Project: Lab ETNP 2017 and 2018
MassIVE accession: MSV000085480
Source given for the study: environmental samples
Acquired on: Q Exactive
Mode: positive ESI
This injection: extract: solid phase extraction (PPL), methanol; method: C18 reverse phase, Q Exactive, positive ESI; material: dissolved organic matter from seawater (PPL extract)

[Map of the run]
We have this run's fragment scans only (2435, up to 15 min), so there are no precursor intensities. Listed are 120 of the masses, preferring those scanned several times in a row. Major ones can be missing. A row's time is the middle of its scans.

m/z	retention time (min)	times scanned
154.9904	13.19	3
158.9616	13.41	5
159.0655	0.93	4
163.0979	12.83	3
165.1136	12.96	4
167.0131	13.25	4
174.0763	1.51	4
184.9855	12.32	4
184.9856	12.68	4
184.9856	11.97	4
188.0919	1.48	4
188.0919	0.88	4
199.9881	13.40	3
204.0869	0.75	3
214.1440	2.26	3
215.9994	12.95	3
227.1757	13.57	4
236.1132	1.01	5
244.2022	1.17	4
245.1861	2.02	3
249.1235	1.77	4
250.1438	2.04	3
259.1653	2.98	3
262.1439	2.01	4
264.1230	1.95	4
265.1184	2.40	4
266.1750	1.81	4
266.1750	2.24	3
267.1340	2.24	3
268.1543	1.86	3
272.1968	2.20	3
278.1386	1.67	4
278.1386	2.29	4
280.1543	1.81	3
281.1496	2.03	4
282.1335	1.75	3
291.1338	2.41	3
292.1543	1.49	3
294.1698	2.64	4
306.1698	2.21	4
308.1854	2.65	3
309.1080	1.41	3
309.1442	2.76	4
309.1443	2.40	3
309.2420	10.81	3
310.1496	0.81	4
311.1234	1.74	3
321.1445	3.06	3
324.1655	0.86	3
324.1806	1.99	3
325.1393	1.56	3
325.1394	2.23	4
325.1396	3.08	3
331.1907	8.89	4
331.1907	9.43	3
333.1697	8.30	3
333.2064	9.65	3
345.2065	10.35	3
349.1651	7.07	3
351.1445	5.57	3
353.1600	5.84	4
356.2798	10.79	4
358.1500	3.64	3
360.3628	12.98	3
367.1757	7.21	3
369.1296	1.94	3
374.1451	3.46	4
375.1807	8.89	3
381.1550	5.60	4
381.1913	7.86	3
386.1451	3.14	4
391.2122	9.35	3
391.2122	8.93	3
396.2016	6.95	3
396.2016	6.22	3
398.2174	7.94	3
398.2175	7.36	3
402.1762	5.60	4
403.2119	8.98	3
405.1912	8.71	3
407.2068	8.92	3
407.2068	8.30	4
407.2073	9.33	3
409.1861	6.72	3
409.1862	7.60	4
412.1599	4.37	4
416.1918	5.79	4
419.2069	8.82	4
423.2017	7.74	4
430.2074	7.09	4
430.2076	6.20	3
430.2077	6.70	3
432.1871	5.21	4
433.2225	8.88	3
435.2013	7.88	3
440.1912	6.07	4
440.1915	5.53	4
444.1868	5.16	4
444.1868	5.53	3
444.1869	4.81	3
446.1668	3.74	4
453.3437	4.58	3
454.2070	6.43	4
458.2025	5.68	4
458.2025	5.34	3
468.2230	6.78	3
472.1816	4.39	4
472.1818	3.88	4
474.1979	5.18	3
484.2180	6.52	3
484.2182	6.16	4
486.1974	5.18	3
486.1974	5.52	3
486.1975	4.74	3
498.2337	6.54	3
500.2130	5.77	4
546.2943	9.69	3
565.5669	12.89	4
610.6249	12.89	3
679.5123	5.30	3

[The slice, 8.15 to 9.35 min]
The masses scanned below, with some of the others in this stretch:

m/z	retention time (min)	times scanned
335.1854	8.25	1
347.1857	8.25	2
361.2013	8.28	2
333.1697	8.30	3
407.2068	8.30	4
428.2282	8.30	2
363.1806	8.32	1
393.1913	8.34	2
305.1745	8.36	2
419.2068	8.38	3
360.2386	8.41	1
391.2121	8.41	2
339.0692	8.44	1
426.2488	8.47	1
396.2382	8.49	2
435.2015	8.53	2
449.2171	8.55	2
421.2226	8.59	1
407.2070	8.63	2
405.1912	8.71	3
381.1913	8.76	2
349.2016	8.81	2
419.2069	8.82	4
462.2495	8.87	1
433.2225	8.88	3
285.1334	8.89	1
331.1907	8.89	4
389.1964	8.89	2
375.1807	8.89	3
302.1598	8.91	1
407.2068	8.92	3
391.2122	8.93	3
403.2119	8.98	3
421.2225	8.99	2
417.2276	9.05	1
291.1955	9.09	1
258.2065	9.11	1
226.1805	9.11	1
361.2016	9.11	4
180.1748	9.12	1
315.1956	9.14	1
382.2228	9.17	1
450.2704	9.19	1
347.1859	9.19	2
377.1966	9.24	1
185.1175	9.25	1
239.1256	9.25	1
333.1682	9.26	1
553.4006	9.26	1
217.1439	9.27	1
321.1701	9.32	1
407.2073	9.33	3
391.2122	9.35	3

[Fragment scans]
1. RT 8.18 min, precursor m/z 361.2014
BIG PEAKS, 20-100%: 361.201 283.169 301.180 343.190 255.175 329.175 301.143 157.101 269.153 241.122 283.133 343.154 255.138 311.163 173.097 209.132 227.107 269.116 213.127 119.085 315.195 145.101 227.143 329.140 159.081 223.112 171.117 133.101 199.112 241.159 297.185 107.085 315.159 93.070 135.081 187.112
Composition C21H29O5+; not identified further.
Assigned peaks:
- m/z 361.201 precursor
- m/z 343.190 C21H27O4+
- m/z 329.175 C20H25O4+
- m/z 315.195 C20H27O3+
- m/z 315.159 C19H23O4+
- m/z 311.163 C20H23O3+
- m/z 301.180 C19H25O3+
- m/z 301.143 C18H21O4+
- m/z 297.185 C20H25O2+
- m/z 283.169 C19H23O2+
- m/z 283.133 C18H19O3+
- m/z 269.153 C18H21O2+
- m/z 255.175 C18H23O+
- m/z 255.138 C17H19O2+
- m/z 241.159 C17H21O+
- m/z 241.122 C16H17O2+
- m/z 227.143 C16H19O+
- m/z 227.107 C15H15O2+
- m/z 213.127 C15H17O+
- m/z 209.132 C16H17+
- m/z 199.112 C14H15O+
- m/z 187.112 C13H15O+
- m/z 173.097 C12H13O+
- m/z 171.117 C13H15+
- m/z 159.081 C11H11O+
- m/z 157.101 C12H13+
- m/z 145.101 C11H13+
- m/z 135.081 C9H11O+
- m/z 133.101 C10H13+
- m/z 119.085 C9H11+
- m/z 107.085 C8H11+
- m/z 93.070 C7H9+

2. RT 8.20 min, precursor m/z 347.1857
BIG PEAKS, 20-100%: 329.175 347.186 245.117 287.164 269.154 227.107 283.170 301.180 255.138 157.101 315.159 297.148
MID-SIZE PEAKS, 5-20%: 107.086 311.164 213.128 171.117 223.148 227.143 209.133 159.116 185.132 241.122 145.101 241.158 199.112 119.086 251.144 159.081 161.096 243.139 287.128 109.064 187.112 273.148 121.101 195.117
Composition C20H27O5+; not identified further.
Assigned peaks:
- m/z 347.186 precursor
- m/z 329.175 C20H25O4+
- m/z 315.159 C19H23O4+
- m/z 311.164 C20H23O3+
- m/z 301.180 C19H25O3+
- m/z 297.148 C19H21O3+
- m/z 287.164 C18H23O3+
- m/z 287.128 C17H19O4+
- m/z 283.170 C19H23O2+
- m/z 273.148 C17H21O3+
- m/z 269.154 C18H21O2+
- m/z 255.138 C17H19O2+
- m/z 251.144 C18H19O+
- m/z 245.117 C15H17O3+
- m/z 243.139 C16H19O2+
- m/z 241.158 C17H21O+
- m/z 241.122 C16H17O2+
- m/z 227.143 C16H19O+
- m/z 227.107 C15H15O2+
- m/z 223.148 C17H19+
- m/z 213.128 C15H17O+
- m/z 209.133 C16H17+
- m/z 199.112 C14H15O+
- m/z 195.117 C15H15+
- m/z 187.112 C13H15O+
- m/z 185.132 C14H17+
- m/z 171.117 C13H15+
- m/z 161.096 C11H13O+
- m/z 159.116 C12H15+
- m/z 159.081 C11H11O+
- m/z 157.101 C12H13+
- m/z 145.101 C11H13+
- m/z 121.101 C9H13+
- m/z 119.086 C9H11+
- m/z 109.064 C7H9O+
- m/z 107.086 C8H11+

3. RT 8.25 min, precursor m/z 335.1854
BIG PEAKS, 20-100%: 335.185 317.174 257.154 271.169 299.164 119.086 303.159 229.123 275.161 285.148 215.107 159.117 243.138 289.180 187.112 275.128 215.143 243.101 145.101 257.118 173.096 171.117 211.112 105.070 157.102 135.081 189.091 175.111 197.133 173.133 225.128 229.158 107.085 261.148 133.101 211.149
Composition C19H27O5+; not identified further.
Assigned peaks:
- m/z 335.185 precursor
- m/z 317.174 C19H25O4+
- m/z 303.159 C18H23O4+
- m/z 299.164 C19H23O3+
- m/z 289.180 C18H25O3+
- m/z 285.148 C18H21O3+
- m/z 275.128 C16H19O4+
- m/z 271.169 C18H23O2+
- m/z 261.148 C16H21O3+
- m/z 257.154 C17H21O2+
- m/z 257.118 C16H17O3+
- m/z 243.138 C16H19O2+
- m/z 229.158 C16H21O+
- m/z 229.123 C15H17O2+
- m/z 225.128 C16H17O+
- m/z 215.143 C15H19O+
- m/z 215.107 C14H15O2+
- m/z 211.149 C16H19+
- m/z 197.133 C15H17+
- m/z 189.091 C12H13O2+
- m/z 187.112 C13H15O+
- m/z 175.111 C12H15O+
- m/z 173.133 C13H17+
- m/z 173.096 C12H13O+
- m/z 171.117 C13H15+
- m/z 159.117 C12H15+
- m/z 157.102 C12H13+
- m/z 145.101 C11H13+
- m/z 135.081 C9H11O+
- m/z 133.101 C10H13+
- m/z 119.086 C9H11+
- m/z 107.085 C8H11+
- m/z 105.070 C8H9+

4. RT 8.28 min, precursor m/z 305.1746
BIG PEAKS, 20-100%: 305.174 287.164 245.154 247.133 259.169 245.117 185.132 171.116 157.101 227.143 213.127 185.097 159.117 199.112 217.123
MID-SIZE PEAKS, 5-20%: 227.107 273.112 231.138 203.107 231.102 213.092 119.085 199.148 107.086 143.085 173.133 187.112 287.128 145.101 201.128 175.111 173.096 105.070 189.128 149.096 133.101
Composition C18H25O4+; not identified further.
Assigned peaks:
- m/z 305.174 precursor
- m/z 287.164 C18H23O3+
- m/z 259.169 C17H23O2+
- m/z 247.133 C15H19O3+
- m/z 245.154 C16H21O2+
- m/z 245.117 C15H17O3+
- m/z 231.138 C15H19O2+
- m/z 231.102 C14H15O3+
- m/z 227.143 C16H19O+
- m/z 227.107 C15H15O2+
- m/z 217.123 C14H17O2+
- m/z 213.127 C15H17O+
- m/z 203.107 C13H15O2+
- m/z 201.128 C14H17O+
- m/z 199.148 C15H19+
- m/z 199.112 C14H15O+
- m/z 189.128 C13H17O+
- m/z 187.112 C13H15O+
- m/z 185.132 C14H17+
- m/z 185.097 C13H13O+
- m/z 175.111 C12H15O+
- m/z 173.133 C13H17+
- m/z 173.096 C12H13O+
- m/z 171.116 C13H15+
- m/z 159.117 C12H15+
- m/z 157.101 C12H13+
- m/z 149.096 C10H13O+
- m/z 145.101 C11H13+
- m/z 143.085 C11H11+
- m/z 133.101 C10H13+
- m/z 119.085 C9H11+
- m/z 107.086 C8H11+
- m/z 105.070 C8H9+

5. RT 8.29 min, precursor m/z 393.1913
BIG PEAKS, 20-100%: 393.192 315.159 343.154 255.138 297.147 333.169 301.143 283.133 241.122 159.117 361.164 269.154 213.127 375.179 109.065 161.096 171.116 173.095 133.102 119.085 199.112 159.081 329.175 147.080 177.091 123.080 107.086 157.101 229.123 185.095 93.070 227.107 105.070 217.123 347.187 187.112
Composition C21H29O7+; not identified further.
Assigned peaks:
- m/z 393.192 precursor
- m/z 375.179 C21H27O6+
- m/z 361.164 C20H25O6+
- m/z 347.187 C20H27O5+
- m/z 343.154 C20H23O5+
- m/z 333.169 C19H25O5+
- m/z 329.175 C20H25O4+
- m/z 315.159 C19H23O4+
- m/z 301.143 C18H21O4+
- m/z 297.147 C19H21O3+
- m/z 283.133 C18H19O3+
- m/z 269.154 C18H21O2+
- m/z 255.138 C17H19O2+
- m/z 241.122 C16H17O2+
- m/z 229.123 C15H17O2+
- m/z 227.107 C15H15O2+
- m/z 217.123 C14H17O2+
- m/z 213.127 C15H17O+
- m/z 199.112 C14H15O+
- m/z 187.112 C13H15O+
- m/z 185.095 C13H13O+
- m/z 177.091 C11H13O2+
- m/z 173.095 C12H13O+
- m/z 171.116 C13H15+
- m/z 161.096 C11H13O+
- m/z 159.117 C12H15+
- m/z 159.081 C11H11O+
- m/z 157.101 C12H13+
- m/z 147.080 C10H11O+
- m/z 133.102 C10H13+
- m/z 123.080 C8H11O+
- m/z 119.085 C9H11+
- m/z 109.065 C7H9O+
- m/z 107.086 C8H11+
- m/z 105.070 C8H9+
- m/z 93.070 C7H9+

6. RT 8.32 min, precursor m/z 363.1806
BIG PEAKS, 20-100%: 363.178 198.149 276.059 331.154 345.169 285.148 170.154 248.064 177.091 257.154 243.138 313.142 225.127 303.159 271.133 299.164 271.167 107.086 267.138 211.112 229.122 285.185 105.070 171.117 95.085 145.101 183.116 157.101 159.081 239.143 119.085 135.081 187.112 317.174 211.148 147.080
Ion C20H27O6+, likely [M+H]+ of C20H26O6; structure open.
Assigned peaks:
- m/z 363.178 precursor
- m/z 345.169 C20H25O5+
- m/z 331.154 C19H23O5+
- m/z 317.174 C19H25O4+
- m/z 313.142 C19H21O4+
- m/z 303.159 C18H23O4+
- m/z 299.164 C19H23O3+
- m/z 285.185 C19H25O2+
- m/z 285.148 C18H21O3+
- m/z 271.133 C17H19O3+
- m/z 267.138 C18H19O2+
- m/z 257.154 C17H21O2+
- m/z 243.138 C16H19O2+
- m/z 239.143 C17H19O+
- m/z 229.122 C15H17O2+
- m/z 225.127 C16H17O+
- m/z 211.148 C16H19+
- m/z 211.112 C15H15O+
- m/z 187.112 C13H15O+
- m/z 183.116 C14H15+
- m/z 177.091 C11H13O2+
- m/z 171.117 C13H15+
- m/z 159.081 C11H11O+
- m/z 157.101 C12H13+
- m/z 147.080 C10H11O+
- m/z 145.101 C11H13+
- m/z 135.081 C9H11O+
- m/z 119.085 C9H11+
- m/z 107.086 C8H11+
- m/z 105.070 C8H9+
- m/z 95.085 C7H11+

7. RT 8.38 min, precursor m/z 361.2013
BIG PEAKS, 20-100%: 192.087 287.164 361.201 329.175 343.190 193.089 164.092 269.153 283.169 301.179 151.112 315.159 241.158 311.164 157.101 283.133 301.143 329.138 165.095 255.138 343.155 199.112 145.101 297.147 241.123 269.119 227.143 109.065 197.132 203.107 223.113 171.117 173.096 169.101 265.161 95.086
Tentative composition C21H29O5+.
Assigned peaks:
- m/z 361.201 precursor
- m/z 343.190 C21H27O4+
- m/z 329.175 C20H25O4+
- m/z 315.159 C19H23O4+
- m/z 311.164 C20H23O3+
- m/z 301.179 C19H25O3+
- m/z 301.143 C18H21O4+
- m/z 297.147 C19H21O3+
- m/z 287.164 C18H23O3+
- m/z 283.169 C19H23O2+
- m/z 283.133 C18H19O3+
- m/z 269.153 C18H21O2+
- m/z 255.138 C17H19O2+
- m/z 241.158 C17H21O+
- m/z 241.123 C16H17O2+
- m/z 227.143 C16H19O+
- m/z 203.107 C13H15O2+
- m/z 199.112 C14H15O+
- m/z 197.132 C15H17+
- m/z 173.096 C12H13O+
- m/z 171.117 C13H15+
- m/z 169.101 C13H13+
- m/z 157.101 C12H13+
- m/z 151.112 C10H15O+
- m/z 145.101 C11H13+
- m/z 109.065 C7H9O+
- m/z 95.086 C7H11+

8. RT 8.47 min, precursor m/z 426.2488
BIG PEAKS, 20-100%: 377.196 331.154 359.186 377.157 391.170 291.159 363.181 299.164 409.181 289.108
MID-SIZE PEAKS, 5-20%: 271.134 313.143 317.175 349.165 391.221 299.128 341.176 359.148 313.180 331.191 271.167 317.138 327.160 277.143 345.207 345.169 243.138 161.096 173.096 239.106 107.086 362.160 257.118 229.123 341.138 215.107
Ion C22H36NO7+, likely [M+NH4]+ of C22H32O7; structure open.
Assigned peaks:
- m/z 377.196 C21H29O6+
- m/z 363.181 C20H27O6+
- m/z 359.186 C21H27O5+
- m/z 349.165 C19H25O6+
- m/z 345.207 C21H29O4+
- m/z 345.169 C20H25O5+
- m/z 341.176 C21H25O4+
- m/z 331.191 C20H27O4+
- m/z 331.154 C19H23O5+
- m/z 327.160 C20H23O4+
- m/z 317.175 C19H25O4+
- m/z 313.180 C20H25O3+
- m/z 313.143 C19H21O4+
- m/z 299.164 C19H23O3+
- m/z 291.159 C17H23O4+
- m/z 277.143 C16H21O4+
- m/z 229.123 C15H17O2+
- m/z 215.107 C14H15O2+
- m/z 173.096 C12H13O+
- m/z 161.096 C11H13O+
- m/z 107.086 C8H11+

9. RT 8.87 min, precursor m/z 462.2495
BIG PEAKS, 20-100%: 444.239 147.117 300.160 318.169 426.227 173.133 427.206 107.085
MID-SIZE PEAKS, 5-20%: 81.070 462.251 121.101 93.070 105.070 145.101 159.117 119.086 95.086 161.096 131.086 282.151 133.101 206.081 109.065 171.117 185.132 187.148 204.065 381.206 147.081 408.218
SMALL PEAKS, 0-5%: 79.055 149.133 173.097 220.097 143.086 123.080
Ion C25H36NO7+, likely [M+H]+ of C25H35NO7; structure open.
Assigned peaks:
- m/z 462.251 precursor
- m/z 444.239 C25H34NO6+
- m/z 426.227 C25H32NO5+
- m/z 408.218 C25H30NO4+
- m/z 381.206 C24H29O4+
- m/z 318.169 C18H24NO4+
- m/z 300.160 C18H22NO3+
- m/z 220.097 C12H14NO3+
- m/z 206.081 C11H12NO3+
- m/z 204.065 C11H10NO3+
- m/z 187.148 C14H19+
- m/z 185.132 C14H17+
- m/z 173.133 C13H17+
- m/z 173.097 C12H13O+
- m/z 171.117 C13H15+
- m/z 161.096 C11H13O+
- m/z 159.117 C12H15+
- m/z 149.133 C11H17+
- m/z 147.117 C11H15+
- m/z 147.081 C10H11O+
- m/z 145.101 C11H13+
- m/z 143.086 C11H11+
- m/z 133.101 C10H13+
- m/z 131.086 C10H11+
- m/z 123.080 C8H11O+
- m/z 121.101 C9H13+
- m/z 119.086 C9H11+
- m/z 109.065 C7H9O+
- m/z 107.085 C8H11+
- m/z 105.070 C8H9+
- m/z 95.086 C7H11+
- m/z 93.070 C7H9+
- m/z 81.070 C6H9+
- m/z 79.055 C6H7+

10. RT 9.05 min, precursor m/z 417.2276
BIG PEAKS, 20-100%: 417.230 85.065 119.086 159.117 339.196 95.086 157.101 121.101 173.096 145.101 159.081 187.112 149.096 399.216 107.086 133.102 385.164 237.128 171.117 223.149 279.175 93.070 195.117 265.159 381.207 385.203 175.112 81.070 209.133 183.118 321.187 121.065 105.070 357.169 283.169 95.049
Composition C24H33O6+; not identified further.
Assigned peaks:
- m/z 417.230 precursor
- m/z 399.216 C24H31O5+
- m/z 381.207 C24H29O4+
- m/z 357.169 C21H25O5+
- m/z 339.196 C22H27O3+
- m/z 283.169 C19H23O2+
- m/z 279.175 C20H23O+
- m/z 265.159 C19H21O+
- m/z 237.128 C17H17O+
- m/z 223.149 C17H19+
- m/z 209.133 C16H17+
- m/z 195.117 C15H15+
- m/z 187.112 C13H15O+
- m/z 183.118 C14H15+
- m/z 175.112 C12H15O+
- m/z 173.096 C12H13O+
- m/z 171.117 C13H15+
- m/z 159.117 C12H15+
- m/z 159.081 C11H11O+
- m/z 157.101 C12H13+
- m/z 149.096 C10H13O+
- m/z 145.101 C11H13+
- m/z 133.102 C10H13+
- m/z 121.101 C9H13+
- m/z 121.065 C8H9O+
- m/z 119.086 C9H11+
- m/z 107.086 C8H11+
- m/z 105.070 C8H9+
- m/z 95.086 C7H11+
- m/z 95.049 C6H7O+
- m/z 93.070 C7H9+
- m/z 85.065 C5H9O+
- m/z 81.070 C6H9+

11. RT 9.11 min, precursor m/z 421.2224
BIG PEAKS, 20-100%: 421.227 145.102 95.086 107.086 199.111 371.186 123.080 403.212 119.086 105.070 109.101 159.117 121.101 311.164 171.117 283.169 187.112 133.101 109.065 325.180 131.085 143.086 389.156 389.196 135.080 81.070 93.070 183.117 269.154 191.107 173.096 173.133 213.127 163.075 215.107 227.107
Ion C23H33O7+, likely [M+H]+ of C23H32O7; structure open.
Assigned peaks:
- m/z 421.227 precursor
- m/z 403.212 C23H31O6+
- m/z 389.196 C22H29O6+
- m/z 371.186 C22H27O5+
- m/z 325.180 C21H25O3+
- m/z 311.164 C20H23O3+
- m/z 283.169 C19H23O2+
- m/z 269.154 C18H21O2+
- m/z 227.107 C15H15O2+
- m/z 215.107 C14H15O2+
- m/z 213.127 C15H17O+
- m/z 199.111 C14H15O+
- m/z 191.107 C12H15O2+
- m/z 187.112 C13H15O+
- m/z 183.117 C14H15+
- m/z 173.133 C13H17+
- m/z 173.096 C12H13O+
- m/z 171.117 C13H15+
- m/z 163.075 C10H11O2+
- m/z 159.117 C12H15+
- m/z 145.102 C11H13+
- m/z 143.086 C11H11+
- m/z 135.080 C9H11O+
- m/z 133.101 C10H13+
- m/z 131.085 C10H11+
- m/z 123.080 C8H11O+
- m/z 121.101 C9H13+
- m/z 119.086 C9H11+
- m/z 109.101 C8H13+
- m/z 109.065 C7H9O+
- m/z 107.086 C8H11+
- m/z 105.070 C8H9+
- m/z 95.086 C7H11+
- m/z 93.070 C7H9+
- m/z 81.070 C6H9+

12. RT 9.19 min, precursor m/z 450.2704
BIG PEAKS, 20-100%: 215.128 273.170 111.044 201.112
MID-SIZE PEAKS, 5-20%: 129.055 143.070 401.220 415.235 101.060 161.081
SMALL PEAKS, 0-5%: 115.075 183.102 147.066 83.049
Ion C21H40NO9+, likely [M+NH4]+ of C21H36O9; structure open.
Assigned peaks:
- m/z 273.170 C14H25O5+
- m/z 215.128 C11H19O4+
- m/z 201.112 C10H17O4+
- m/z 183.102 C10H15O3+
- m/z 161.081 C7H13O4+
- m/z 143.070 C7H11O3+
- m/z 129.055 C6H9O3+
- m/z 115.075 C6H11O2+
- m/z 111.044 C6H7O2+
- m/z 101.060 C5H9O2+

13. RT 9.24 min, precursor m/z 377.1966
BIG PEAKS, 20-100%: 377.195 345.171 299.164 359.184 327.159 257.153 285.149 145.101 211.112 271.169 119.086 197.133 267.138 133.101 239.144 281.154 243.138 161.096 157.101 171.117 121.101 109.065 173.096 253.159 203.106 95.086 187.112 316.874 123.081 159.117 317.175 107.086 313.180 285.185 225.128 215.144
Ion C21H29O6+, likely [M+H]+ of C21H28O6; structure open. Class: Prenol lipids.
Assigned peaks:
- m/z 377.195 precursor
- m/z 359.184 C21H27O5+
- m/z 345.171 C20H25O5+
- m/z 327.159 C20H23O4+
- m/z 317.175 C19H25O4+
- m/z 313.180 C20H25O3+
- m/z 299.164 C19H23O3+
- m/z 285.185 C19H25O2+
- m/z 285.149 C18H21O3+
- m/z 281.154 C19H21O2+
- m/z 271.169 C18H23O2+
- m/z 267.138 C18H19O2+
- m/z 257.153 C17H21O2+
- m/z 253.159 C18H21O+
- m/z 243.138 C16H19O2+
- m/z 239.144 C17H19O+
- m/z 225.128 C16H17O+
- m/z 215.144 C15H19O+
- m/z 211.112 C15H15O+
- m/z 203.106 C13H15O2+
- m/z 197.133 C15H17+
- m/z 187.112 C13H15O+
- m/z 173.096 C12H13O+
- m/z 171.117 C13H15+
- m/z 161.096 C11H13O+
- m/z 159.117 C12H15+
- m/z 157.101 C12H13+
- m/z 145.101 C11H13+
- m/z 133.101 C10H13+
- m/z 123.081 C8H11O+
- m/z 121.101 C9H13+
- m/z 119.086 C9H11+
- m/z 109.065 C7H9O+
- m/z 107.086 C8H11+
- m/z 95.086 C7H11+

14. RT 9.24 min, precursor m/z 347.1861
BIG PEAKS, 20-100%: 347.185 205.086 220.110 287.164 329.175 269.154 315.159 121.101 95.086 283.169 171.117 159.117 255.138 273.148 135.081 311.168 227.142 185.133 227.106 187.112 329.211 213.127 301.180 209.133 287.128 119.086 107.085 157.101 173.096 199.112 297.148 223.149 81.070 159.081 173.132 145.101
Composition C20H27O5+; not identified further.
Assigned peaks:
- m/z 347.185 precursor
- m/z 329.175 C20H25O4+
- m/z 315.159 C19H23O4+
- m/z 301.180 C19H25O3+
- m/z 297.148 C19H21O3+
- m/z 287.164 C18H23O3+
- m/z 287.128 C17H19O4+
- m/z 283.169 C19H23O2+
- m/z 273.148 C17H21O3+
- m/z 269.154 C18H21O2+
- m/z 255.138 C17H19O2+
- m/z 227.142 C16H19O+
- m/z 227.106 C15H15O2+
- m/z 223.149 C17H19+
- m/z 220.110 C13H16O3+•
- m/z 213.127 C15H17O+
- m/z 209.133 C16H17+
- m/z 205.086 C12H13O3+
- m/z 199.112 C14H15O+
- m/z 187.112 C13H15O+
- m/z 185.133 C14H17+
- m/z 173.132 C13H17+
- m/z 173.096 C12H13O+
- m/z 171.117 C13H15+
- m/z 159.117 C12H15+
- m/z 159.081 C11H11O+
- m/z 157.101 C12H13+
- m/z 145.101 C11H13+
- m/z 135.081 C9H11O+
- m/z 121.101 C9H13+
- m/z 119.086 C9H11+
- m/z 107.085 C8H11+
- m/z 95.086 C7H11+
- m/z 81.070 C6H9+

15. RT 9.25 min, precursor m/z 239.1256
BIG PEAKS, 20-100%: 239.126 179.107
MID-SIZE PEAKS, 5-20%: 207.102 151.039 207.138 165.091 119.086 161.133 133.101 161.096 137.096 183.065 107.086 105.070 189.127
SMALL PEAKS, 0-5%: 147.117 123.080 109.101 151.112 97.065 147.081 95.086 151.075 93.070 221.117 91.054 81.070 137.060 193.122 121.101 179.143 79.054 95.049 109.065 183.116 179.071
Ion C11H20NaO4+, likely [M+Na]+ of C11H20O4; structure open.
Assigned peaks:
- m/z 239.126 precursor
- m/z 179.107 C11H15O2+
- m/z 165.091 C10H13O2+
- m/z 161.096 C11H13O+
- m/z 151.112 C10H15O+
- m/z 151.075 C9H11O2+
- m/z 147.117 C11H15+
- m/z 147.081 C10H11O+
- m/z 137.096 C9H13O+
- m/z 137.060 C8H9O2+
- m/z 133.101 C10H13+
- m/z 123.080 C8H11O+
- m/z 121.101 C9H13+
- m/z 119.086 C9H11+
- m/z 109.101 C8H13+
- m/z 109.065 C7H9O+
- m/z 107.086 C8H11+
- m/z 105.070 C8H9+
- m/z 97.065 C6H9O+
- m/z 95.086 C7H11+
- m/z 95.049 C6H7O+
- m/z 93.070 C7H9+
- m/z 91.054 C7H7+
- m/z 81.070 C6H9+
- m/z 79.054 C6H7+

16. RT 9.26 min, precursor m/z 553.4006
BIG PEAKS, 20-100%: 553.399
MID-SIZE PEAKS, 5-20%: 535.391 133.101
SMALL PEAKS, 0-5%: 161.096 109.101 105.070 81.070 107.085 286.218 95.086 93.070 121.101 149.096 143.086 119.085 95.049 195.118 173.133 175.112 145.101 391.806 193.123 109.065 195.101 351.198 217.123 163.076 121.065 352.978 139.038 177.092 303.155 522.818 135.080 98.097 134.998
Tentative composition C34H53N2O4+.
Assigned peaks:
- m/z 553.399 precursor
- m/z 535.391 C34H51N2O3+
- m/z 217.123 C14H17O2+
- m/z 195.118 C15H15+
- m/z 195.101 C11H15O3+
- m/z 193.123 C12H17O2+
- m/z 175.112 C12H15O+
- m/z 173.133 C13H17+
- m/z 163.076 C10H11O2+
- m/z 161.096 C11H13O+
- m/z 149.096 C10H13O+
- m/z 145.101 C11H13+
- m/z 143.086 C11H11+
- m/z 139.038 C7H7O3+
- m/z 135.080 C9H11O+
- m/z 133.101 C10H13+
- m/z 121.101 C9H13+
- m/z 121.065 C8H9O+
- m/z 119.085 C9H11+
- m/z 109.101 C8H13+
- m/z 109.065 C7H9O+
- m/z 107.085 C8H11+
- m/z 105.070 C8H9+
- m/z 98.097 C6H12N+
- m/z 95.086 C7H11+
- m/z 95.049 C6H7O+
- m/z 93.070 C7H9+
- m/z 81.070 C6H9+

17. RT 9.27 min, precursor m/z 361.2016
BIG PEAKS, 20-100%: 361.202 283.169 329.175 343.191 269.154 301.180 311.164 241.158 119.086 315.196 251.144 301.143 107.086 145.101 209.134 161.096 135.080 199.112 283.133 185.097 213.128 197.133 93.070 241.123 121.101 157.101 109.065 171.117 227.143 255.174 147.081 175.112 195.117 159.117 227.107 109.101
Composition C21H29O5+; not identified further.
Assigned peaks:
- m/z 361.202 precursor
- m/z 343.191 C21H27O4+
- m/z 329.175 C20H25O4+
- m/z 315.196 C20H27O3+
- m/z 311.164 C20H23O3+
- m/z 301.180 C19H25O3+
- m/z 301.143 C18H21O4+
- m/z 283.169 C19H23O2+
- m/z 283.133 C18H19O3+
- m/z 269.154 C18H21O2+
- m/z 255.174 C18H23O+
- m/z 251.144 C18H19O+
- m/z 241.158 C17H21O+
- m/z 241.123 C16H17O2+
- m/z 227.143 C16H19O+
- m/z 227.107 C15H15O2+
- m/z 213.128 C15H17O+
- m/z 199.112 C14H15O+
- m/z 197.133 C15H17+
- m/z 195.117 C15H15+
- m/z 185.097 C13H13O+
- m/z 175.112 C12H15O+
- m/z 171.117 C13H15+
- m/z 161.096 C11H13O+
- m/z 159.117 C12H15+
- m/z 157.101 C12H13+
- m/z 147.081 C10H11O+
- m/z 145.101 C11H13+
- m/z 135.080 C9H11O+
- m/z 121.101 C9H13+
- m/z 119.086 C9H11+
- m/z 109.101 C8H13+
- m/z 109.065 C7H9O+
- m/z 107.086 C8H11+
- m/z 93.070 C7H9+

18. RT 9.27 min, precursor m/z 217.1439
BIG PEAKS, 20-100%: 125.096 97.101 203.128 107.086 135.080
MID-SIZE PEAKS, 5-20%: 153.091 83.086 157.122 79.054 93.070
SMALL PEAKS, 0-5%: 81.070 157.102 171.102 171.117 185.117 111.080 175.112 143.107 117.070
Comes out with scan 15, and together they fit one molecule, C11H20O4, as [M+Na]+ there and [M+H]+ here. [M+H]+ of C11H20O4, probably Dimethyl azelate, COC(=O)CCCCCCCC(=O)OC. Class: Fatty Acyls.
Candidates for C11H20O4 [M+H]+, with the chance of each:
- Dimethyl azelate, COC(=O)CCCCCCCC(=O)OC 0.71
- 10-Methoxy-10-oxodecanoic acid, COC(=O)CCCCCCCCC(=O)O 0.04
- none of these 0.25
Assigned peaks:
- m/z 203.128 C10H19O4+
- m/z 171.102 C9H15O3+
- m/z 157.122 C9H17O2+ (piece *CCCCCCCC(=O)OC)
- m/z 153.091 C9H13O2+
- m/z 135.080 C9H11O+
- m/z 125.096 C8H13O+
- m/z 107.086 C8H11+
- m/z 97.101 C7H13+
- m/z 93.070 C7H9+
- m/z 83.086 C6H11+
- m/z 81.070 C6H9+
- m/z 79.054 C6H7+

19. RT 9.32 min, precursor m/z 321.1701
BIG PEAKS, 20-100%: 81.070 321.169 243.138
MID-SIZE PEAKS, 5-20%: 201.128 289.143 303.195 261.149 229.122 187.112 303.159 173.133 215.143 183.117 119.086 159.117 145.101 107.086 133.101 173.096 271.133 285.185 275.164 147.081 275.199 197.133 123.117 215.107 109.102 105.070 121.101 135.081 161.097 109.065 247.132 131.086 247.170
Composition C18H25O5+; not identified further.
Assigned peaks:
- m/z 321.169 precursor
- m/z 303.159 C18H23O4+
- m/z 289.143 C17H21O4+
- m/z 275.164 C17H23O3+
- m/z 271.133 C17H19O3+
- m/z 261.149 C16H21O3+
- m/z 247.170 C16H23O2+
- m/z 247.132 C15H19O3+
- m/z 243.138 C16H19O2+
- m/z 229.122 C15H17O2+
- m/z 215.143 C15H19O+
- m/z 215.107 C14H15O2+
- m/z 201.128 C14H17O+
- m/z 197.133 C15H17+
- m/z 187.112 C13H15O+
- m/z 183.117 C14H15+
- m/z 173.133 C13H17+
- m/z 173.096 C12H13O+
- m/z 161.097 C11H13O+
- m/z 159.117 C12H15+
- m/z 147.081 C10H11O+
- m/z 145.101 C11H13+
- m/z 135.081 C9H11O+
- m/z 133.101 C10H13+
- m/z 131.086 C10H11+
- m/z 123.117 C9H15+
- m/z 121.101 C9H13+
- m/z 119.086 C9H11+
- m/z 109.102 C8H13+
- m/z 109.065 C7H9O+
- m/z 107.086 C8H11+
- m/z 105.070 C8H9+
- m/z 81.070 C6H9+

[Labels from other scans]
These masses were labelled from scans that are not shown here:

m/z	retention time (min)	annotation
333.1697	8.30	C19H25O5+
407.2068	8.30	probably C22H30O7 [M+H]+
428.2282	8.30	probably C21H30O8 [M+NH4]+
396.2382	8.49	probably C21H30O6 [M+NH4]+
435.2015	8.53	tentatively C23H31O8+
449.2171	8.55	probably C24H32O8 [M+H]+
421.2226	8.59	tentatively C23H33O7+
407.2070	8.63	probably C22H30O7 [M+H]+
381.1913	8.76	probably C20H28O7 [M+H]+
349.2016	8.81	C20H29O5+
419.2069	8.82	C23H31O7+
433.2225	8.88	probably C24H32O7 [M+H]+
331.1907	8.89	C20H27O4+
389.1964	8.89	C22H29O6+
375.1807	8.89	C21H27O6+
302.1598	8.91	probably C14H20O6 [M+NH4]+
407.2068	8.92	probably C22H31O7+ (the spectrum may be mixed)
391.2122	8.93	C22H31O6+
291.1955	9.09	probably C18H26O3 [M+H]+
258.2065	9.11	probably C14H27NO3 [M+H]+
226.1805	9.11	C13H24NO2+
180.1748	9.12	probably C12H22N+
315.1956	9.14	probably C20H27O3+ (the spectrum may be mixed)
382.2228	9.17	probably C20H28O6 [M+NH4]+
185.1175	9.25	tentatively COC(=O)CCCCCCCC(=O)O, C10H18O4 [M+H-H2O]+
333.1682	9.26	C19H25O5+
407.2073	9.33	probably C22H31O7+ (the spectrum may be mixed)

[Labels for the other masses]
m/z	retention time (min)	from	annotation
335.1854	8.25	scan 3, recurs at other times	C19H27O5+ (perhaps background, or a peak's tail)
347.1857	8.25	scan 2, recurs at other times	C20H27O5+ (perhaps background, or a peak's tail)
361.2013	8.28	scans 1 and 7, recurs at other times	C21H29O5+ (perhaps background, or a peak's tail)
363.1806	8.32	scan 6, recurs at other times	probably C20H26O6 [M+H]+ (perhaps background, or a peak's tail)
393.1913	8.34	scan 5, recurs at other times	C21H29O7+ (perhaps background, or a peak's tail)
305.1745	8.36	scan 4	C18H25O4+
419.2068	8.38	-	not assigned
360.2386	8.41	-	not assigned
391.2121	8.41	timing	probably [M+H-H2O]+ of the molecule that gives 426.2488 (C22H32O7)
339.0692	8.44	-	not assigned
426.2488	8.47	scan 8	probably C22H32O7 [M+NH4]+
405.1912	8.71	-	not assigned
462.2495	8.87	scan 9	probably C25H35NO7 [M+H]+
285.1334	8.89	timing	probably [M+H]+ of the molecule that gives 302.1598 (C14H20O6)
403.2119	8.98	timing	probably [M+H-H2O]+ of the molecule that gives 421.2225 (C23H32O7)
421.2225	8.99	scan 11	probably C23H32O7 [M+H]+
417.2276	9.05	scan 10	C24H33O6+
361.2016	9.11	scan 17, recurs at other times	C21H29O5+ (perhaps background, or a peak's tail)
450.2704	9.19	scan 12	probably C21H36O9 [M+NH4]+
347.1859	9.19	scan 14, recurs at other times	C20H27O5+ (perhaps background, or a peak's tail)
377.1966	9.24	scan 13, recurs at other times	probably C21H28O6 [M+H]+ (perhaps background, or a peak's tail)
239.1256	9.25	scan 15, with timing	probably [M+Na]+ of the molecule that gives 217.1439 (likely Dimethyl azelate)
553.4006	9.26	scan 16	tentatively C34H53N2O4+
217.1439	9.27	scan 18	likely Dimethyl azelate, C11H20O4 [M+H]+
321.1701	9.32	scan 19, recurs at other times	C18H25O5+ (perhaps background, or a peak's tail)
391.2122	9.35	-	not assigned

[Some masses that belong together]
- At 8.47 min, 2 masses probably come from one molecule, C22H32O7: 426.2488 [M+NH4]+ and 391.2121 [M+H-H2O]+.
- At 8.91 min, 2 masses probably come from one molecule, C14H20O6: 302.1598 [M+NH4]+ and 285.1334 [M+H]+.
- At 8.99 min, 2 masses probably come from one molecule, C23H32O7: 421.2225 [M+H]+ and 403.2119 [M+H-H2O]+.
- At 9.27 min, 2 masses probably come from one molecule, likely Dimethyl azelate (C11H20O4): 217.1439 [M+H]+ and 239.1256 [M+Na]+.